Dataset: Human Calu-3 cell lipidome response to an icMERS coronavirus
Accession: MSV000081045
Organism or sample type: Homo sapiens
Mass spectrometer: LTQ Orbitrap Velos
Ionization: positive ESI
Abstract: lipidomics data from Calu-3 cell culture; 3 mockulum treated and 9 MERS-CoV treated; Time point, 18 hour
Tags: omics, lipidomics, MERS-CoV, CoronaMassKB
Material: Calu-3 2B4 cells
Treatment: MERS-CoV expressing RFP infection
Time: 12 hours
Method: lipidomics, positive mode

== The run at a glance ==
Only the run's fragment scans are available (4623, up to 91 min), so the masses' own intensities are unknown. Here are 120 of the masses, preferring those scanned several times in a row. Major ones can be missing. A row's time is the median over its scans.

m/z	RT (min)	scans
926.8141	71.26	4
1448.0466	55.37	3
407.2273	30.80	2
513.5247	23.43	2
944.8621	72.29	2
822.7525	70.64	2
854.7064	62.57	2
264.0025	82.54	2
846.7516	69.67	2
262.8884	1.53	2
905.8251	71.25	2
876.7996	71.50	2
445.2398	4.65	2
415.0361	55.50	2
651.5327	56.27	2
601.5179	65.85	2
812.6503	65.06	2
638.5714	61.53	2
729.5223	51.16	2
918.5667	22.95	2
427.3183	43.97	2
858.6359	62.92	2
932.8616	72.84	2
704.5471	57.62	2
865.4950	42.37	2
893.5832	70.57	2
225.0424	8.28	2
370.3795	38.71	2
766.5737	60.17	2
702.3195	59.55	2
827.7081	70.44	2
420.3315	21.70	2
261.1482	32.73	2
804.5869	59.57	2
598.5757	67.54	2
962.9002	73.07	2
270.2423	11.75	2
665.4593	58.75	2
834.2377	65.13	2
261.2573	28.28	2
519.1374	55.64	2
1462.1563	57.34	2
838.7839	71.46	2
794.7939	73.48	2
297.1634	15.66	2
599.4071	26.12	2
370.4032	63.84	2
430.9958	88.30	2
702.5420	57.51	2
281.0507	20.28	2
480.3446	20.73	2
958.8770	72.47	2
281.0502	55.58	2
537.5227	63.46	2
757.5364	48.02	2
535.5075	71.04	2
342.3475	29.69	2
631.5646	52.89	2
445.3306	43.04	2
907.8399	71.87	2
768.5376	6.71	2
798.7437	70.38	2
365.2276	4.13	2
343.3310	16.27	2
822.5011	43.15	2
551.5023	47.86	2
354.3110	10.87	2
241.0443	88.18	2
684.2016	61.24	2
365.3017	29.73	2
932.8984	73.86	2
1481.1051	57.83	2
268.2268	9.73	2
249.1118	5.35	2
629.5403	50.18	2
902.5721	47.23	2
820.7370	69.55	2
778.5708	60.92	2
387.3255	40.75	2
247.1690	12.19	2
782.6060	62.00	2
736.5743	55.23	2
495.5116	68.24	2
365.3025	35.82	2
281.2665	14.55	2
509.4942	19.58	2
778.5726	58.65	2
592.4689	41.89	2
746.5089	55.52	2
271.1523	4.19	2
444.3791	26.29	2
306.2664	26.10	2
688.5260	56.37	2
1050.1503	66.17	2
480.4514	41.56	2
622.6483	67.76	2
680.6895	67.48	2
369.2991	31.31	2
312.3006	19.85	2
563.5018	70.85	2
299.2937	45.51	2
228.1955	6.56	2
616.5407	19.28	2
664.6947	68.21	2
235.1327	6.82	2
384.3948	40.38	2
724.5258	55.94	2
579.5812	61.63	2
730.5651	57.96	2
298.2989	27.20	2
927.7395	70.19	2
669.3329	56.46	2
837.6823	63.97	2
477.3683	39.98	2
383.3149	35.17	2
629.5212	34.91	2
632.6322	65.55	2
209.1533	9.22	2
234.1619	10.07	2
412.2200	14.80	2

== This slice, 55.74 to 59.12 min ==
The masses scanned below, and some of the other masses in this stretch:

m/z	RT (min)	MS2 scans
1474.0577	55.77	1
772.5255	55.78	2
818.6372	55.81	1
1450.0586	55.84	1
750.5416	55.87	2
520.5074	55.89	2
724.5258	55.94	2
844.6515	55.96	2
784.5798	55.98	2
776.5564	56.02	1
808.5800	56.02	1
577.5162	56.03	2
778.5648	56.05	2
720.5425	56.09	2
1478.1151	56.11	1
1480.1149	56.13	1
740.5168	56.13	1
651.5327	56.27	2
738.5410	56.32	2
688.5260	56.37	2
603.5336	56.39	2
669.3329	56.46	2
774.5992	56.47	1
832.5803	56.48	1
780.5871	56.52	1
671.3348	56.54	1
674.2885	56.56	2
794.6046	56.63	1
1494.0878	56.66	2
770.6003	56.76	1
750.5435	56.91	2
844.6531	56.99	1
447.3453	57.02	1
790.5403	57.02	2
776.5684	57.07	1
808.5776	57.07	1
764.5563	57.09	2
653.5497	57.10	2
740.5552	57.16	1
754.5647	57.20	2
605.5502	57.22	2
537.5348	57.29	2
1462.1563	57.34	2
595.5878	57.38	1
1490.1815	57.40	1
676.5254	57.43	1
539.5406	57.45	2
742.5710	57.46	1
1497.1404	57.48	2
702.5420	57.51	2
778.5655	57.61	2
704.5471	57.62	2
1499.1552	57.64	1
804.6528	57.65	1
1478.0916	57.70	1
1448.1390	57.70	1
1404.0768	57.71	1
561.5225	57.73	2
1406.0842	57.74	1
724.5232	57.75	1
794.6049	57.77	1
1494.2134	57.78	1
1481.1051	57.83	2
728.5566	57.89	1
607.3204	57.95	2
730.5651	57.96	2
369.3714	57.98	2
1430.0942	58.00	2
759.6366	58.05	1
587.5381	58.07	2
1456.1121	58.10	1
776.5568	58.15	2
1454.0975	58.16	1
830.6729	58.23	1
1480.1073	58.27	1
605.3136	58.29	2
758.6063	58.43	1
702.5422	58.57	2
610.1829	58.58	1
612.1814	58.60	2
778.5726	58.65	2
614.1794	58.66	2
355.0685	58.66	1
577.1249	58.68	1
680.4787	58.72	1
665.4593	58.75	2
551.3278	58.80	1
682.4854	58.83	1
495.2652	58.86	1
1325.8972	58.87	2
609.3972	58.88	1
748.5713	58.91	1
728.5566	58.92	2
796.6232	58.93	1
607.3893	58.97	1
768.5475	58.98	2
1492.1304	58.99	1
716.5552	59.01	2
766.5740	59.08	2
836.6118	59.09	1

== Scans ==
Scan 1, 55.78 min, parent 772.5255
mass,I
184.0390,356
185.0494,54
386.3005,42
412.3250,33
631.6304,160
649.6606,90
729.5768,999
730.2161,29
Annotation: Ion formula probably C43H76NNaO7P+. A better scan would help confirm this. Some main peaks are unassigned, so the spectrum may be mixed.

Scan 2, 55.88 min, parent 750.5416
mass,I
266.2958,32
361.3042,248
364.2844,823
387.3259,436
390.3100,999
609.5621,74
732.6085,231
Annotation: Ion formula probably C43H77NO7P+. A better scan would help confirm this.

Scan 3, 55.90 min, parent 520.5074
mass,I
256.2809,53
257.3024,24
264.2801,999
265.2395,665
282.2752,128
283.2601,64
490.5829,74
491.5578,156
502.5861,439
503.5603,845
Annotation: Tentatively the lipid Cer 34:1;O2 (C34H67NO3, [M+H-H2O]+). Confidence 0.55.

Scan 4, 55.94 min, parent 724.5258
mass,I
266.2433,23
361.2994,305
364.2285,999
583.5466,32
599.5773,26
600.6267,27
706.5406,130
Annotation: Ion formula probably C41H75NO7P+. A better scan would help confirm this.

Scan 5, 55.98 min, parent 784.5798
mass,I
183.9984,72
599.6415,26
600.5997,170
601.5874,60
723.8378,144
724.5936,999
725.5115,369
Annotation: Ion formula probably C44H83NO8P+. A better scan would help confirm this.

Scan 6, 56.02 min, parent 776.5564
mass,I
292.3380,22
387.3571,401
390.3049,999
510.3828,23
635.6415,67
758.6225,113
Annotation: Ion formula probably C45H79NO7P+. A better scan would help confirm this. Confidence 0.70.

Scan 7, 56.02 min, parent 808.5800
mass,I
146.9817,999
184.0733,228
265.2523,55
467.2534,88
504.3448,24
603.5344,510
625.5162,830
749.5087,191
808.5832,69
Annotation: Tentatively the lipid PC 36:2 (C44H84NO8P, [M+Na]+). A better scan would help confirm this. Confidence 0.64.
Assigned peaks:
  146.9817: C2H5NaO4P+
  265.2523: C18H33O+
  467.2534: C23H41NaO6P+
  749.5087: C41H75NaO8P+ (loss of C3H9N)
  808.5832: precursor

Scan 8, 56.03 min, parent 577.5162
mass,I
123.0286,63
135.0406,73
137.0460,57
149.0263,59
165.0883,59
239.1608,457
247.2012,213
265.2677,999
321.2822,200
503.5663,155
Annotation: The ion is C37H69O4+. A better scan would help confirm this. Some main peaks are unassigned, so the spectrum may be mixed.

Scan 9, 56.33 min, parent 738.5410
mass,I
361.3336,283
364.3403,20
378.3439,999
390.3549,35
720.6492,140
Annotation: The ion is C42H77NO7P+. A better scan would help confirm this.

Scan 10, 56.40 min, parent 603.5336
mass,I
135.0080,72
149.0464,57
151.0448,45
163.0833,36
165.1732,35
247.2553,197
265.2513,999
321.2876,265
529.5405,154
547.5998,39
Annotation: Ion formula probably C39H71O4+.

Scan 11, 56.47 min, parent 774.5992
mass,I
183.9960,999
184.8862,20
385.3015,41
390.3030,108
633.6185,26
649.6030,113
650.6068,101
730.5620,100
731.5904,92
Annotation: Ion formula probably C43H85NO8P+. A better scan would help confirm this.

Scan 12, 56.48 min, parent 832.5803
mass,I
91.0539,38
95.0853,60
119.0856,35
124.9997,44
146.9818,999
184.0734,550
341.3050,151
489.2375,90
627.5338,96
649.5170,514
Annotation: C46H84NNaO8P+; most likely C46H84NO8P as [M+Na]+. No structure assigned. Confidence 0.73. Likely class: Glycerophospholipids.
Assigned peaks:
  95.0853: C7H11+
  146.9818: C2H5NaO4P+
  341.3050: C21H41O3+
  489.2375: C25H39NaO6P+

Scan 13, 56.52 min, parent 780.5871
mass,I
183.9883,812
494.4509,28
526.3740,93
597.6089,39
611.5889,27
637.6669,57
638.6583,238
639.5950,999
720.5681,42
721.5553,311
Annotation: Ion formula probably C45H83NO7P+. Confidence 0.79.
Assigned peaks:
  639.5950: C43H77NO2+•
  720.5681: C43H79NO5P+ (loss of C2H4O2)
  721.5553: C43H78O6P+ (loss of C2H5NO)

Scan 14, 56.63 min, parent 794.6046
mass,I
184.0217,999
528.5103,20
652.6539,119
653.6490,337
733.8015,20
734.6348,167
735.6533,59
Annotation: Ion formula probably C46H85NO7P+. A better scan would help confirm this. Some main peaks are unassigned, so the spectrum may be mixed.

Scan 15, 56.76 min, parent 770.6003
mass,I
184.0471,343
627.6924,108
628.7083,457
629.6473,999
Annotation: Ion formula probably C44H85NO7P+.

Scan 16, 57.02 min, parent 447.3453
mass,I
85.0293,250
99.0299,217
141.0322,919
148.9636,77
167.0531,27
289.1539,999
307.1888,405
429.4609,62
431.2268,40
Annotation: Ion formula probably C28H47O4+. A better scan would help confirm this.

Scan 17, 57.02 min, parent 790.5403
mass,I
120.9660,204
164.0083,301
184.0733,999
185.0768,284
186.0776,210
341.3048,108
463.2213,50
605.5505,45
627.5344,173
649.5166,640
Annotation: Ion formula probably C45H77NO8P+.

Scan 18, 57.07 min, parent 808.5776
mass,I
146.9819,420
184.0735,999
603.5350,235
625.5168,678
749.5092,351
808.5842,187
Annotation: Ion formula probably C44H84NNaO8P+. A better scan would help confirm this. Confidence 0.57.
Assigned peaks:
  146.9819: C2H5NaO4P+
  603.5350: C39H71O4+
  749.5092: C41H75NaO8P+ (loss of C3H9N)
  808.5842: precursor

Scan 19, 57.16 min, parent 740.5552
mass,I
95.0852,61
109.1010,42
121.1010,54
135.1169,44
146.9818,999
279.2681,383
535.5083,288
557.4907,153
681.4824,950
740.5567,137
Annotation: C40H80NNaO7P+; most likely C40H80NO7P as [M+Na]+. No structure assigned. Confidence 0.88. Likely class: Glycerophospholipids.
Assigned peaks:
  95.0852: C7H11+
  109.1010: C8H13+
  121.1010: C9H13+
  135.1169: C10H15+
  146.9818: C2H5NaO4P+
  279.2681: C19H35O+
  535.5083: C35H67O3+
  681.4824: C37H71NaO7P+ (loss of C3H9N)
  740.5567: precursor

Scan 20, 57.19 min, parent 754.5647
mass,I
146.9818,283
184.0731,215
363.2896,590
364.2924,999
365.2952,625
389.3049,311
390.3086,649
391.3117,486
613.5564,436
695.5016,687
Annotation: Unknown.

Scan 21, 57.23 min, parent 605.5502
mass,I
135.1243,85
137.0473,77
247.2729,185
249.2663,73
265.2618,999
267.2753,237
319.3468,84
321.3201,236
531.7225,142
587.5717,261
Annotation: The ion is C39H73O4+. A better scan would help confirm this. Some main peaks are unassigned, so the spectrum may be mixed.

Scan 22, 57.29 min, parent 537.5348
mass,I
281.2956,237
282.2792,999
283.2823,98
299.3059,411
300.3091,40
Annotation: [M+H]+ of C34H68N2O2; a weak lead is N-[2-(hexadecanoylamino)ethyl]hexadecanamide, CCCCCCCCCCCCCCCC(=O)NCCNC(=O)CCCCCCCCCCCCCCC or something close to it. Confidence 0.68. Likely class: Fatty Acyls.
Assigned peaks:
  281.2956: C18H37N2+
  282.2792: C18H36NO+
  299.3059: C18H39N2O+

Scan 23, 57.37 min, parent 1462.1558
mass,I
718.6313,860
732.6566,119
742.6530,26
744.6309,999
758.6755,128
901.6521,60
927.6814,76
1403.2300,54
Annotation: Ion formula probably C80H164N2NaO14P2+. Another ion of the same compound would help confirm this. Some main peaks are unassigned, so the spectrum may be mixed.

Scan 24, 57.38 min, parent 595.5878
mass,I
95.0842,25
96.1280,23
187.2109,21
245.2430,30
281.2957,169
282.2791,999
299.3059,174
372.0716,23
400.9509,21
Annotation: Ranked ion formulas (unconfirmed): C36H75N4O2+ 0.24.

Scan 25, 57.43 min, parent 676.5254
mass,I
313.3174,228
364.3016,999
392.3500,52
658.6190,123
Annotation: The ion is C37H75NO7P+. A better scan would help confirm this.

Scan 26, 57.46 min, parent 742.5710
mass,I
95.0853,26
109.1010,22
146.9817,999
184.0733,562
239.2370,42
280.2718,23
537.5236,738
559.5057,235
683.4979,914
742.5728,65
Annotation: Ion formula probably C40H82NNaO7P+. Confidence 0.71.
Assigned peaks:
  146.9817: C2H5NaO4P+
  239.2370: C16H31O+
  537.5236: C35H69O3+
  559.5057: C35H68NaO3+
  683.4979: C37H73NaO7P+ (loss of C3H9N)
  742.5728: precursor

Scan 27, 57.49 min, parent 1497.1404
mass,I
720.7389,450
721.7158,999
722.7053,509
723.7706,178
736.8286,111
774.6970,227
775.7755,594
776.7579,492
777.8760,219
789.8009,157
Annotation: Ion formula probably C82H164NO17P2+. A better scan would help confirm this. Some main peaks are unassigned, so the spectrum may be mixed.

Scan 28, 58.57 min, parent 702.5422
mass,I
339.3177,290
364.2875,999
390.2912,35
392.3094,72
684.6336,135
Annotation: Tentatively the lipid PE 34:0 (C39H78NO8P, [M+H-H2O]+). Confidence 0.61.

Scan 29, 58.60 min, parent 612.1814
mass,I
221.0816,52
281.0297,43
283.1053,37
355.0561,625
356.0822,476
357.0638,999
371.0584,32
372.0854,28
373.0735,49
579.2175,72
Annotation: Likely siloxane background ion. A better scan would help confirm this. Confidence 0.93.

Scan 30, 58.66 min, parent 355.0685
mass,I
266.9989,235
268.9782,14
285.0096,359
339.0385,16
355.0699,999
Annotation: Likely siloxane background ion. Confidence 0.95.

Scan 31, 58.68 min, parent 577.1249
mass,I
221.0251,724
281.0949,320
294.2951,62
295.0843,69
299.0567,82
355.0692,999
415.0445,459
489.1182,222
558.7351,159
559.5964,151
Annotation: Likely siloxane background ion. A better scan would help confirm this. Confidence 0.93.

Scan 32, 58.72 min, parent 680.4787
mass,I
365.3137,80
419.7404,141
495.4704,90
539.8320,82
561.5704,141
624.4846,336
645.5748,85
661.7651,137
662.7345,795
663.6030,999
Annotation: Ion formula probably C42H67NO4P+. Another ion of the same compound would help confirm this. Some main peaks are unassigned, so the spectrum may be mixed.

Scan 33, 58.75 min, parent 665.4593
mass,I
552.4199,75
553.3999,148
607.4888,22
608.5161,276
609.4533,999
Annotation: Ion formula probably C42H64O4P+. The selected precursor is its M+2 isotope peak.

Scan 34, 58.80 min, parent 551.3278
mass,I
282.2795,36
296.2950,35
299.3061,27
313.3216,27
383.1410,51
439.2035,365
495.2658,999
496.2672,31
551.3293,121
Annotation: Tentatively bis(2,4-ditert-butylphenyl) phenyl phosphate, CC(C)(C)c1ccc(OP(=O)(Oc2ccccc2)Oc2ccc(C(C)(C)C)cc2C(C)(C)C)c(C(C)(C)C)c1 (C34H47O4P, [M+H]+). Confidence 0.52. Likely class: Organic phosphoric acids and derivatives.
Structure candidates for C34H47O4P [M+H]+, most likely first:
  bis(2,4-ditert-butylphenyl) phenyl phosphate, CC(C)(C)c1ccc(OP(=O)(Oc2ccccc2)Oc2ccc(C(C)(C)C)cc2C(C)(C)C)c(C(C)(C)C)c1: 52%
  none of these: 48%
Assigned peaks:
  383.1410: C22H24O4P+
  439.2035: C26H32O4P+
  495.2658: C30H40O4P+ (loss of C4H8)
  551.3293: precursor

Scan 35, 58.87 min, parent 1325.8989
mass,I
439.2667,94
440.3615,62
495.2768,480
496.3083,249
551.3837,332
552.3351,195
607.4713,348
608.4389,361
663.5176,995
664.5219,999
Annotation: The ion is C84H127O8P2+. Another ion of the same compound would help confirm this. Some main peaks are unassigned, so the spectrum may be mixed.

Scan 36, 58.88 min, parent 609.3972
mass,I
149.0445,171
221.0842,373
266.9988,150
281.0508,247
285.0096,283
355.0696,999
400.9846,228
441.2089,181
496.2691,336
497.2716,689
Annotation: Fragments with one fitting formula: 149.0445 C5H9O5+.

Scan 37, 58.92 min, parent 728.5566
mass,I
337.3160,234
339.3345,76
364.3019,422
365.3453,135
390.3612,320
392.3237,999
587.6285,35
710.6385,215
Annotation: Ion formula probably C41H79NO7P+. A better scan would help confirm this.

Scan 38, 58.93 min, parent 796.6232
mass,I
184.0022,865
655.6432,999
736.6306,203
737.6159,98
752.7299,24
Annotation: Ion formula probably C46H87NO7P+. A better scan would help confirm this.

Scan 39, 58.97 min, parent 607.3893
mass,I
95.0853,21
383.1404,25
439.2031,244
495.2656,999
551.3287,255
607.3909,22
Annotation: C38H56O4P+; most likely C38H55O4P as [M+H]+. No structure assigned. Confidence 0.88.
Structure candidates for C38H55O4P [M+H]+, most likely first:
  CC(C)(C)c1ccc(OP(=O)(Oc2ccc(C(C)(C)C)cc2C(C)(C)C)Oc2ccc(C(C)(C)C)cc2C(C)(C)C)cc1 (in silico): 16%
  (2-tert-butylphenyl) bis(2,4-ditert-butylphenyl) phosphate, CC(C)(C)c1ccc(OP(=O)(Oc2ccccc2C(C)(C)C)Oc2ccc(C(C)(C)C)cc2C(C)(C)C)c(C(C)(C)C)c1: 4%
  none of these: 80%
Assigned peaks:
  439.2031: C26H32O4P+
  495.2656: C30H40O4P+
  551.3287: C34H48O4P+ (loss of C4H8)
  607.3909: precursor

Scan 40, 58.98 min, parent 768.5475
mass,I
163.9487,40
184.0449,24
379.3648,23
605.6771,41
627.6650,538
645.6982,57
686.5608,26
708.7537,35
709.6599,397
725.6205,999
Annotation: The ion is C41H80NNaO8P+. A better scan would help confirm this. Some main peaks are unassigned, so the spectrum may be mixed.

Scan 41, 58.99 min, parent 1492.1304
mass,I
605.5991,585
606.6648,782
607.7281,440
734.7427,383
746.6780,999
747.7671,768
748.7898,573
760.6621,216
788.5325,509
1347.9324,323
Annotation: Ion formula probably C82H161N2O16P2+. Another ion of the same compound would help confirm this. Some main peaks are unassigned, so the spectrum may be mixed.

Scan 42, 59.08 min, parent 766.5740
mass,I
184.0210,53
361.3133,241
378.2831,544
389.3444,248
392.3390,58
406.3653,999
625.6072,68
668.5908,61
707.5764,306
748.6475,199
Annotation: Ion formula probably C44H81NO7P+. A better scan would help confirm this.

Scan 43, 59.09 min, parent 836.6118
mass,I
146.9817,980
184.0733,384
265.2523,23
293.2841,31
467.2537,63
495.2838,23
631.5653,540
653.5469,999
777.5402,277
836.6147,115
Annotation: C46H88NNaO8P+; most likely C46H88NO8P as [M+Na]+. No structure assigned. Confidence 0.76. Likely class: Glycerophospholipids. A better scan would help confirm this.
Assigned peaks:
  146.9817: C2H5NaO4P+
  467.2537: C23H41NaO6P+
  777.5402: C43H79NaO8P+ (loss of C3H9N)
  836.6147: precursor

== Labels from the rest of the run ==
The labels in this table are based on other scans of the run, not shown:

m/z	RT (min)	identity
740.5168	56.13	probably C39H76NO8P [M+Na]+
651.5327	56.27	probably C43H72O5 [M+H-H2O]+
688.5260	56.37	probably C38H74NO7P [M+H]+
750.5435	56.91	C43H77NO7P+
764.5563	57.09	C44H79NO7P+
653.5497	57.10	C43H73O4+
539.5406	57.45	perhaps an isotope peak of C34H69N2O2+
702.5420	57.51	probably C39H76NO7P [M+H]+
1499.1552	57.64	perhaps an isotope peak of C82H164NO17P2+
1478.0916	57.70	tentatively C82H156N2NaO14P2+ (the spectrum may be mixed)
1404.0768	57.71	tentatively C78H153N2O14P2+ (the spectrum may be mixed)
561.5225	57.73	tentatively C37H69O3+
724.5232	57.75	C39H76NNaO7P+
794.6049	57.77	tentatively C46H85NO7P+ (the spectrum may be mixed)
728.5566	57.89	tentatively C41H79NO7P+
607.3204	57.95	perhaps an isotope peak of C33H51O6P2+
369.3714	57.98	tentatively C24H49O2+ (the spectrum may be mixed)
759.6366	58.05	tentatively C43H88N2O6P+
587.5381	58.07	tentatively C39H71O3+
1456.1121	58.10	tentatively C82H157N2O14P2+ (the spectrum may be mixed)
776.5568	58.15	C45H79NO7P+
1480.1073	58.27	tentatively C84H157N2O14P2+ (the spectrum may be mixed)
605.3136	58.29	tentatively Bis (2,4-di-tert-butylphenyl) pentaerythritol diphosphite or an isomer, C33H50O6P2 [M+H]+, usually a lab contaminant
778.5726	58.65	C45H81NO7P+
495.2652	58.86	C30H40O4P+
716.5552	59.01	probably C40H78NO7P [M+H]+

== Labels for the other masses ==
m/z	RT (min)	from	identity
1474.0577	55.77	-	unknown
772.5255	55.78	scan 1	tentatively C43H76NNaO7P+ (the spectrum may be mixed)
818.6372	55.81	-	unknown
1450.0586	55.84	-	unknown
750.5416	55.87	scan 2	tentatively C43H77NO7P+
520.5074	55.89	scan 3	tentatively Cer 34:1;O2, C34H67NO3 [M+H-H2O]+
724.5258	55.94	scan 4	tentatively C41H75NO7P+
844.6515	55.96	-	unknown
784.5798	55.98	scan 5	tentatively C44H83NO8P+
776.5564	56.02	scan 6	tentatively C45H79NO7P+
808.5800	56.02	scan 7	tentatively PC 36:2, C44H84NO8P [M+Na]+
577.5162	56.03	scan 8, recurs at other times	probably C37H69O4+ (the spectrum may be mixed) (perhaps background, or a peak's tail)
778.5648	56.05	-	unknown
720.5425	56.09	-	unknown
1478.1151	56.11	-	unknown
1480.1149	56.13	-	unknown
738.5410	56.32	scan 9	probably C42H77NO7P+
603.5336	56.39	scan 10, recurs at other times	tentatively C39H71O4+ (perhaps background, or a peak's tail)
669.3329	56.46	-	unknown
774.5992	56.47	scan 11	tentatively C43H85NO8P+
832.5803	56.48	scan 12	probably C46H84NO8P [M+Na]+
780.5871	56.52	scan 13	tentatively C45H83NO7P+
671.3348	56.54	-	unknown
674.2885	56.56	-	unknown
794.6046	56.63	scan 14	tentatively C46H85NO7P+ (the spectrum may be mixed)
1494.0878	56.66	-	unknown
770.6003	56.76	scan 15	tentatively C44H85NO7P+
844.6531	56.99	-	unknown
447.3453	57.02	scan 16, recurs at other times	tentatively C28H47O4+ (perhaps background, or a peak's tail)
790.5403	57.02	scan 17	tentatively C45H77NO8P+
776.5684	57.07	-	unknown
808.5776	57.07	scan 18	tentatively C44H84NNaO8P+
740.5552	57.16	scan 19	probably C40H80NO7P [M+Na]+
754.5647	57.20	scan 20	unknown
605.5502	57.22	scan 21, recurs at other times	probably C39H73O4+ (the spectrum may be mixed) (perhaps background, or a peak's tail)
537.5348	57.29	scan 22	tentatively N-[2-(hexadecanoylamino)ethyl]hexadecanamide or an isomer, C34H68N2O2 [M+H]+, usually a lab contaminant
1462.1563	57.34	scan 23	tentatively C80H164N2NaO14P2+ (the spectrum may be mixed)
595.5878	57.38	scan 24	unknown
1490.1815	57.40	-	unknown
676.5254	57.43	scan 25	probably C37H75NO7P+
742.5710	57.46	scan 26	tentatively C40H82NNaO7P+
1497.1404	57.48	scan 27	tentatively C82H164NO17P2+ (the spectrum may be mixed)
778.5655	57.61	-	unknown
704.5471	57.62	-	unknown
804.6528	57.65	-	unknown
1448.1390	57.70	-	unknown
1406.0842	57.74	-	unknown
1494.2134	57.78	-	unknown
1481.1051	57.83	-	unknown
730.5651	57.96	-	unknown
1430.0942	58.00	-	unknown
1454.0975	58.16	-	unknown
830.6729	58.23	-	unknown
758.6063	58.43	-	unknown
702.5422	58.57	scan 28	tentatively PE 34:0, C39H78NO8P [M+H-H2O]+
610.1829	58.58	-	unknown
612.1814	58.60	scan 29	probably a siloxane background ion
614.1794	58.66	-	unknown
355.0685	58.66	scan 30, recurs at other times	probably a siloxane background ion (perhaps background, or a peak's tail)
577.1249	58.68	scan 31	probably a siloxane background ion
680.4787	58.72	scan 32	tentatively C42H67NO4P+ (the spectrum may be mixed)
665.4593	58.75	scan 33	perhaps an isotope peak of C42H64O4P+
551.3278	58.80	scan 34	tentatively bis(2,4-ditert-butylphenyl) phenyl phosphate, C34H47O4P [M+H]+, usually a lab contaminant
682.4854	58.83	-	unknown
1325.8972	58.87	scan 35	probably C84H127O8P2+ (the spectrum may be mixed)
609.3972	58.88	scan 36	unknown
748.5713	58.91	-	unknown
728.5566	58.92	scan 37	tentatively C41H79NO7P+
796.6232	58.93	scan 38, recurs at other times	tentatively C46H87NO7P+ (perhaps background, or a peak's tail)
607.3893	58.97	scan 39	probably C38H55O4P [M+H]+
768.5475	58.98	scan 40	probably C41H80NNaO8P+ (the spectrum may be mixed)
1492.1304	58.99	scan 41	tentatively C82H161N2O16P2+ (the spectrum may be mixed)
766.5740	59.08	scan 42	tentatively C44H81NO7P+
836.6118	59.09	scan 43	probably C46H88NO8P [M+Na]+